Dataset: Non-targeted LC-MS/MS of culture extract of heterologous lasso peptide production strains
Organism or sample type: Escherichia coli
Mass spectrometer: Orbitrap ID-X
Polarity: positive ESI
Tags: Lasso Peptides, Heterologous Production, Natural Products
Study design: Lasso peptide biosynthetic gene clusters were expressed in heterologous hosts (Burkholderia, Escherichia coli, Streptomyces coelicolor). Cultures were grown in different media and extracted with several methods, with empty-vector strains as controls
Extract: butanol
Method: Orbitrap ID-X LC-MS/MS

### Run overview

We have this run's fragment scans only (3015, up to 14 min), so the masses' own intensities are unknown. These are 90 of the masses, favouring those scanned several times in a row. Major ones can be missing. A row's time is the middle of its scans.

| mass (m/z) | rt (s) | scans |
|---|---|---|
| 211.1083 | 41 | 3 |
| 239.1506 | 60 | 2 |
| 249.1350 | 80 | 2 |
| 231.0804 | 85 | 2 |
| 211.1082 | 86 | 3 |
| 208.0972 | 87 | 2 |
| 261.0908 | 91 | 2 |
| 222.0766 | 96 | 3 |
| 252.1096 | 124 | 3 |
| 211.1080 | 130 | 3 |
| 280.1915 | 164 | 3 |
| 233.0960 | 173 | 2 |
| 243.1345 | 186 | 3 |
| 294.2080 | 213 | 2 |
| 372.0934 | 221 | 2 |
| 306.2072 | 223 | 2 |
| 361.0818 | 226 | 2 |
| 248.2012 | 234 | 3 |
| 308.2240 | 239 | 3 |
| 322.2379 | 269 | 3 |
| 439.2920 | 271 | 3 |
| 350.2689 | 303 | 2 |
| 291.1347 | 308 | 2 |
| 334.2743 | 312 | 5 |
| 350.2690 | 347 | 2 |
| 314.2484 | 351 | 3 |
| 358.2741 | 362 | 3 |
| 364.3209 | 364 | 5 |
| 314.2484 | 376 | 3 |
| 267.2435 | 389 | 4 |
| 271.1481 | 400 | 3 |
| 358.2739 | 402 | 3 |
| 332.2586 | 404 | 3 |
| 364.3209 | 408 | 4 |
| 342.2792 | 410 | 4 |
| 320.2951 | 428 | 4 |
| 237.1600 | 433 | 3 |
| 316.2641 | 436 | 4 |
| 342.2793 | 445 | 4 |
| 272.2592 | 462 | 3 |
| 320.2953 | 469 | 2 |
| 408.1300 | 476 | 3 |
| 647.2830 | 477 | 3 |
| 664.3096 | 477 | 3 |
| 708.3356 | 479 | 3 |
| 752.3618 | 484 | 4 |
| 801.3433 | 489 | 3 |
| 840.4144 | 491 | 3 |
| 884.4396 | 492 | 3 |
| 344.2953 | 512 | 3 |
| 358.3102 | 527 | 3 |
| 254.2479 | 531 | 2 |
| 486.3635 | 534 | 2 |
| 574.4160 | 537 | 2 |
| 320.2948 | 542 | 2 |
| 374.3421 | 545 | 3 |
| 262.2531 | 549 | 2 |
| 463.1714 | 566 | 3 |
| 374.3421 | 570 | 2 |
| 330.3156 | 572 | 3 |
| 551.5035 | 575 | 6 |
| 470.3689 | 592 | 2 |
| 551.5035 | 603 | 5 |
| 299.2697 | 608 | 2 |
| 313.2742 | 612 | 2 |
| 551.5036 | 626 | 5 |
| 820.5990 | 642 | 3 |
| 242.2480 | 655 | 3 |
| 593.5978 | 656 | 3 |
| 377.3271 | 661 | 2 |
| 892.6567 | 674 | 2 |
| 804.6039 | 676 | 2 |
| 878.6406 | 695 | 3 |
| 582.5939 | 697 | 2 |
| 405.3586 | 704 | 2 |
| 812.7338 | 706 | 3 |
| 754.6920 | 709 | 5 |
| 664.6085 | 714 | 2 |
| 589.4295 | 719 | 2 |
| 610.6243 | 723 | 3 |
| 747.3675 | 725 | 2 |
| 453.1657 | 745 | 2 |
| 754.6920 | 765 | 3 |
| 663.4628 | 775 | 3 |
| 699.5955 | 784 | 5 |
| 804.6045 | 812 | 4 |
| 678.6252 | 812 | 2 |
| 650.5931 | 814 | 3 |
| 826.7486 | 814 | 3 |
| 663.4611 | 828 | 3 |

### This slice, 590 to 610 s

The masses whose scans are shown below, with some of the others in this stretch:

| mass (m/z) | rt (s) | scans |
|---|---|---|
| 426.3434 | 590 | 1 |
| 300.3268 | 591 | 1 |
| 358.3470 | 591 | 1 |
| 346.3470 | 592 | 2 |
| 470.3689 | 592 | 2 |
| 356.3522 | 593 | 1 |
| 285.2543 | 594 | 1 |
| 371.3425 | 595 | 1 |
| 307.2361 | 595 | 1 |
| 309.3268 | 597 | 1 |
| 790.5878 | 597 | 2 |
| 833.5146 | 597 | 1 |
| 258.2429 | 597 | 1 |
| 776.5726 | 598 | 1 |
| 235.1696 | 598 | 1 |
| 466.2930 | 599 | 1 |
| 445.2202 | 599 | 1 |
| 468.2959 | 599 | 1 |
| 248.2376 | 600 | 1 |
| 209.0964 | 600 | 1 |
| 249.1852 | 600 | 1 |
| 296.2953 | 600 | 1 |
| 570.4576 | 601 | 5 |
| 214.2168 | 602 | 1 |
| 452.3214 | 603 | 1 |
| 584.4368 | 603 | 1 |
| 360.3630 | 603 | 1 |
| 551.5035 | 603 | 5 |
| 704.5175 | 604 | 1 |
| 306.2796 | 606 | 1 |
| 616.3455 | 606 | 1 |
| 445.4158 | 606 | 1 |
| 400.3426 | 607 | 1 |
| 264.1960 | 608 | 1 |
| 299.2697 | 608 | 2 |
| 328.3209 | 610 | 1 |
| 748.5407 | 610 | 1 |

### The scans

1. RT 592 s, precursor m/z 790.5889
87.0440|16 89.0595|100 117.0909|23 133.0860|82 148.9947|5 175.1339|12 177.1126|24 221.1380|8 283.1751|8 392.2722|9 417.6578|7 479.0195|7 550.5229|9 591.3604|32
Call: Likely formula C39H80O14 ([M+NH4]+, ion C39H84NO14+).
Peak assignments: 283.1751 C12H27O7+ | 221.1380 C10H21O5+ | 177.1126 C8H17O4+ | 133.0860 C6H13O3+ | 117.0909 C6H13O2+ | 89.0595 C4H9O2+ | 87.0440 C4H7O2+

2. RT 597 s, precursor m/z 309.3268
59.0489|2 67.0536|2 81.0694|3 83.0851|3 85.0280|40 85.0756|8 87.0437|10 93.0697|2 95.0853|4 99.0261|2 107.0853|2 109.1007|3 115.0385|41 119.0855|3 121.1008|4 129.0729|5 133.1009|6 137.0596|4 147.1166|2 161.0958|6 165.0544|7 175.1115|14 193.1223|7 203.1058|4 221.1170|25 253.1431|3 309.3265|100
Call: Tentative composition C20H41N2+. This ion alone may not settle the call. Some main peaks are unassigned, so the spectrum may be mixed.

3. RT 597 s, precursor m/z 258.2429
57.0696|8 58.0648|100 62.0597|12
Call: Likely formula C15H31NO2 ([M+H]+, ion C15H32NO2+).
Peak assignments: 62.0597 C2H8NO+ | 58.0648 C3H8N+ | 57.0696 C4H9+

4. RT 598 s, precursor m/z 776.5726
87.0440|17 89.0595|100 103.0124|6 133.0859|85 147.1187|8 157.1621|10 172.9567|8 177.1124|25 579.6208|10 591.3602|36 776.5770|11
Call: Tentative composition C38H82NO14+. Class: Organooxygen compounds.
Structure candidates for C38H78O14 [M+NH4]+, most likely first: CCCCCCCCCCCCOCCOCCOCCOCCOCCOCCOCCOCCOCCOCCOCCOCCOCCO: 0.42 | not listed: 0.58
Peak assignments: 776.5770 C38H82NO14+ precursor | 591.3602 C26H55O14+ | 177.1124 C8H17O4+ | 133.0859 C6H13O3+ | 89.0595 C4H9O2+ | 87.0440 C4H7O2+

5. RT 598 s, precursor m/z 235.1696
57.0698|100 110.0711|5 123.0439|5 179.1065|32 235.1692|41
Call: [M+H]+ of C15H22O2; best candidate, uncertain: 3,5-Ditert-butyl-4-hydroxybenzaldehyde, CC(C)(C)c1cc(C=O)cc(C(C)(C)C)c1O.
Structure candidates for C15H22O2 [M+H]+, most likely first: 3,5-Ditert-butyl-4-hydroxybenzaldehyde, CC(C)(C)c1cc(C=O)cc(C(C)(C)C)c1O: 0.55 | 3,5-Di-tert-butylsalicylaldehyde, CC(C)(C)c1cc(C=O)c(O)c(C(C)(C)C)c1: 0.06 | not listed: 0.39
Peak assignments: 235.1692 C15H23O2+ precursor | 179.1065 C11H15O2+ | 123.0439 C7H7O2+ | 57.0698 C4H9+

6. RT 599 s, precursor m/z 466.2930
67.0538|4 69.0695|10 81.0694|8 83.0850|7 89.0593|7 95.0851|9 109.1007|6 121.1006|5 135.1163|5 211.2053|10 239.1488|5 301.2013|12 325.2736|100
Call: lysophosphatidylethanolamine; LPE 17:1; C22H44NO7P; [M+H]+.
Peak assignments: 325.2736 C20H37O3+ | 211.2053 C14H27O+ | 135.1163 C10H15+ | 121.1006 C9H13+ | 109.1007 C8H13+ | 95.0851 C7H11+ | 89.0593 C4H9O2+ | 83.0850 C6H11+ | 81.0694 C6H9+ | 69.0695 C5H9+ | 67.0538 C5H7+

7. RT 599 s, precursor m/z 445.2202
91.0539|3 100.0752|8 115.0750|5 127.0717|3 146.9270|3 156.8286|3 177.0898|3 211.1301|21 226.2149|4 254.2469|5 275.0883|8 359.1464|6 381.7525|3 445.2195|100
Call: Tentative composition C23H34NaO7+.
Peak assignments: 445.2195 C23H34NaO7+ precursor | 359.1464 C18H24NaO6+ | 275.0883 C13H16NaO5+ | 211.1301 C10H20NaO3+ | 115.0750 C6H11O2+ | 91.0539 C7H7+

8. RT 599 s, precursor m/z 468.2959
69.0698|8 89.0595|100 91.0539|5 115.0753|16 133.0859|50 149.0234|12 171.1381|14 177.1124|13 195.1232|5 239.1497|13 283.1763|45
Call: Fragments with one fitting formula: 171.1381 C10H19O2+, 133.0859 C6H13O3+, 115.0753 C6H11O2+, 89.0595 C4H9O2+, 69.0698 C5H9+. Possible markers: 133.0859 (polyethylene glycol unit), 89.0595 (polyethylene glycol unit). No confident formula. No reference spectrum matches.

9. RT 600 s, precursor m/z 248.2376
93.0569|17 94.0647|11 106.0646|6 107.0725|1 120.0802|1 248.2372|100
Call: Ion formula C17H30N+; adduct and structure open. Class: Pyridines and derivatives.
Peak assignments: 248.2372 C17H30N+ precursor | 120.0802 C8H10N+ | 106.0646 C7H8N+ | 94.0647 C6H8N+ | 93.0569 C6H7N+•

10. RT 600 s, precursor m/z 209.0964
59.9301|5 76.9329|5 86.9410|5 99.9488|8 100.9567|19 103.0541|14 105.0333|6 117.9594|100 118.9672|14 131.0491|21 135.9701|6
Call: Tentative composition C15H13O+. This spectrum alone may not be enough to confirm it. Some main peaks are unassigned, so the spectrum may be mixed.

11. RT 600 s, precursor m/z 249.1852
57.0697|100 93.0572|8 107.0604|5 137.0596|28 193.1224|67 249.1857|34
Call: [M+H]+ of C16H24O2, probably 3',5'-Bis(tert-butyl)-4'-hydroxyacetophenone, CC(=O)c1cc(C(C)(C)C)c(O)c(C(C)(C)C)c1.
Structure candidates for C16H24O2 [M+H]+, most likely first: 3',5'-Bis(tert-butyl)-4'-hydroxyacetophenone, CC(=O)c1cc(C(C)(C)C)c(O)c(C(C)(C)C)c1: 0.74 | 1-(3,5-ditert-butyl-2-hydroxyphenyl)ethanone, CC(=O)c1cc(C(C)(C)C)cc(C(C)(C)C)c1O: 0.03 | 7-tert-butyl-2,2,8-trimethyl-3,4-dihydrochromen-6-ol, Cc1c2c(cc(O)c1C(C)(C)C)CCC(C)(C)O2: 0.03 | not listed: 0.20
Peak assignments: 249.1857 C16H25O2+ precursor | 193.1224 C12H17O2+ (piece *c1cc(C(C)=O)cc(C(C)(C)C)c1O) | 137.0596 C8H9O2+ | 57.0697 C4H9+ (piece *C(C)(C)C)

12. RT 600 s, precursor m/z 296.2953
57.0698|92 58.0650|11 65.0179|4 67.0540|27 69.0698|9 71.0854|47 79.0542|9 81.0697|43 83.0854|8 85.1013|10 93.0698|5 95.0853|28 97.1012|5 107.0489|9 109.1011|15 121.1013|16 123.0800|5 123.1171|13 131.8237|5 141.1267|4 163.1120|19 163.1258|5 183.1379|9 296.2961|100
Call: Ion formula C19H38NO+; adduct and structure open.
Peak assignments: 296.2961 C19H38NO+ precursor | 141.1267 C9H17O+ | 123.1171 C9H15+ | 123.0800 C8H11O+ | 121.1013 C9H13+ | 109.1011 C8H13+ | 97.1012 C7H13+ | 95.0853 C7H11+ | 93.0698 C7H9+ | 85.1013 C6H13+ | 83.0854 C6H11+ | 81.0697 C6H9+ | 79.0542 C6H7+ | 71.0854 C5H11+ | 69.0698 C5H9+ | 67.0540 C5H7+ | 58.0650 C3H8N+ | 57.0698 C4H9+

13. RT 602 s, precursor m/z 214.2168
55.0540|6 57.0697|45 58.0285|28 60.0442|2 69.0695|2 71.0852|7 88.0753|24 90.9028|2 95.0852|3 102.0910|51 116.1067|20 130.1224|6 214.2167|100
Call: [M+H]+ of C13H27NO; a weak lead is N-methyldodecanamide, CCCCCCCCCCCC(=O)NC or something close to it.
Peak assignments: 214.2167 C13H28NO+ precursor | 130.1224 C7H16NO+ | 116.1067 C6H14NO+ | 102.0910 C5H12NO+ | 95.0852 C7H11+ | 88.0753 C4H10NO+ | 71.0852 C5H11+ | 69.0695 C5H9+ | 60.0442 C2H6NO+ | 58.0285 C2H4NO+ | 57.0697 C4H9+ | 55.0540 C4H7+

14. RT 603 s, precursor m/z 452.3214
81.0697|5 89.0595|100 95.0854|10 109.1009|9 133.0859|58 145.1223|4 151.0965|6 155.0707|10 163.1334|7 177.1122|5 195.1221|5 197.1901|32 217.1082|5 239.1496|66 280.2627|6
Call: Tentative composition C22H46NO8+.
Peak assignments: 239.1496 C10H23O6+ | 197.1901 C13H25O+ | 195.1221 C8H19O5+ | 177.1122 C8H17O4+ | 163.1334 C8H19O3+ | 155.0707 C8H11O3+ | 151.0965 C6H15O4+ | 145.1223 C8H17O2+ | 133.0859 C6H13O3+ | 109.1009 C8H13+ | 95.0854 C7H11+ | 89.0595 C4H9O2+ | 81.0697 C6H9+

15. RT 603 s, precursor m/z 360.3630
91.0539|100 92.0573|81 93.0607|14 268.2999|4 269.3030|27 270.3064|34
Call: [M]+ of C25H46N; a weak lead is Cetalkonium, CCCCCCCCCCCCCCCC[N+](C)(C)Cc1ccccc1 or something close to it. Some main peaks are unassigned, so the spectrum may be mixed.

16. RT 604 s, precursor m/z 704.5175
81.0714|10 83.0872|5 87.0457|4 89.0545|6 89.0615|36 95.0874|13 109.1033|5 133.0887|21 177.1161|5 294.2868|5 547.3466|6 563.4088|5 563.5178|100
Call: Ion formula C34H74NO13+; adduct and structure open. A better scan would help confirm this. Some main peaks are unassigned, so the spectrum may be mixed.

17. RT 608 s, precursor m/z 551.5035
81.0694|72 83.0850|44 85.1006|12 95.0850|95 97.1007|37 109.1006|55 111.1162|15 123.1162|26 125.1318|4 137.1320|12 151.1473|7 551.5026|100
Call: Tentative composition C35H67O4+.
Peak assignments: 551.5026 C35H67O4+ precursor | 151.1473 C11H19+ | 137.1320 C10H17+ | 125.1318 C9H17+ | 123.1162 C9H15+ | 111.1162 C8H15+ | 109.1006 C8H13+ | 97.1007 C7H13+ | 95.0850 C7H11+ | 85.1006 C6H13+ | 83.0850 C6H11+ | 81.0694 C6H9+

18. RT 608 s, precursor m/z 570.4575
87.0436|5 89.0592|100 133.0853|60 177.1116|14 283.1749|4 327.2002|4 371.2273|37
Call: Likely formula C29H60O9 ([M+NH4]+, ion C29H64NO9+).
Structure candidates for C29H60O9 [M+NH4]+, most likely first: CCCCCCCCCCCC(C)OCCOCCOCCOCCOCCOCCOCCOCCO: 0.26 | CCCCCCCCCCCCCOCCOCCOCCOCCOCCOCCOCCOCCO: 0.14 | CCCCCCCCCCC(CC)OCCOCCOCCOCCOCCOCCOCCOCCO (in silico): 0.04 | CCCCCCC(CCCCCC)OCCOCCOCCOCCOCCOCCOCCOCCO (in silico): 0.03 | not listed: 0.53
Peak assignments: 371.2273 C16H35O9+ | 327.2002 C14H31O8+ | 283.1749 C12H27O7+ | 177.1116 C8H17O4+ | 133.0853 C6H13O3+ | 89.0592 C4H9O2+ | 87.0436 C4H7O2+

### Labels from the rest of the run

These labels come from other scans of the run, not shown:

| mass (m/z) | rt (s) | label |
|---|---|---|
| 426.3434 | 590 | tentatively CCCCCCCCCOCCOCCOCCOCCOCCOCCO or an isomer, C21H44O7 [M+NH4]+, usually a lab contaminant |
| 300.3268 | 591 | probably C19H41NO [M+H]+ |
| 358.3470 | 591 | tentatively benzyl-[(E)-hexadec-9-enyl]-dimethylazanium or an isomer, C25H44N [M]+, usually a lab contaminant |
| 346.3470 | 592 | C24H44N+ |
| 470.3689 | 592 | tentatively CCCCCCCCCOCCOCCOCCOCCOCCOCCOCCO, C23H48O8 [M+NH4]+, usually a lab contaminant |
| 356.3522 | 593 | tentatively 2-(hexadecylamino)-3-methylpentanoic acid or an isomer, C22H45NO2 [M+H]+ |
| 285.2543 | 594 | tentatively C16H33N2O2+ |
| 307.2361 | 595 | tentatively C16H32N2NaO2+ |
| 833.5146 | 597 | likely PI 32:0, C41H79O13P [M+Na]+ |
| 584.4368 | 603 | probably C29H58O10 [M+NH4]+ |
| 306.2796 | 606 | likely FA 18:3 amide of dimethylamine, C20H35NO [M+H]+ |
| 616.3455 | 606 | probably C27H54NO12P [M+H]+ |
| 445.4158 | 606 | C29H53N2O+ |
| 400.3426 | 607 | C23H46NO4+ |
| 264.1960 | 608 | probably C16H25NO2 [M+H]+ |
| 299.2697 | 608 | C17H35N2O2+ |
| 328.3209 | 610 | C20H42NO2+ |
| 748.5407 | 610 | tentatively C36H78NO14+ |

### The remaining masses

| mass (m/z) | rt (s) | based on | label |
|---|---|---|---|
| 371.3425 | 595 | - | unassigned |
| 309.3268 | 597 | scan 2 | tentatively C20H41N2+ (the spectrum may be mixed) |
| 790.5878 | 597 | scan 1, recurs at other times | probably C39H80O14 [M+NH4]+ (perhaps background, or a peak's tail) |
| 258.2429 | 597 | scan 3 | probably C15H31NO2 [M+H]+ |
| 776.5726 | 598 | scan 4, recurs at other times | tentatively C38H82NO14+ (perhaps background, or a peak's tail) |
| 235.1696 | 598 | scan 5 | tentatively 3,5-Ditert-butyl-4-hydroxybenzaldehyde, C15H22O2 [M+H]+, usually a lab contaminant |
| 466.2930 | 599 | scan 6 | LPE 17:1, C22H44NO7P [M+H]+ |
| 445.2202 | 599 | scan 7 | tentatively C23H34NaO7+ |
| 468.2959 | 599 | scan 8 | unassigned |
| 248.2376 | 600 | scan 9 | C17H30N+ |
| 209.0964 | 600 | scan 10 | tentatively C15H13O+ (the spectrum may be mixed) |
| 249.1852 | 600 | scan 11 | likely 3',5'-Bis(tert-butyl)-4'-hydroxyacetophenone, C16H24O2 [M+H]+, usually a lab contaminant |
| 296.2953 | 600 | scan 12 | C19H38NO+ |
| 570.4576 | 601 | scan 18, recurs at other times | probably C29H60O9 [M+NH4]+ (perhaps background, or a peak's tail) |
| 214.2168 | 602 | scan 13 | tentatively N-methyldodecanamide or an isomer, C13H27NO [M+H]+ |
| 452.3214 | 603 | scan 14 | tentatively C22H46NO8+ |
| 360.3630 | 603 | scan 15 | tentatively Cetalkonium or an isomer, C25H46N [M]+ (the spectrum may be mixed), usually a lab contaminant |
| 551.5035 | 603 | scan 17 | tentatively C35H67O4+ |
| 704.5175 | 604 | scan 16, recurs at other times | probably C34H74NO13+ (the spectrum may be mixed) (perhaps background, or a peak's tail) |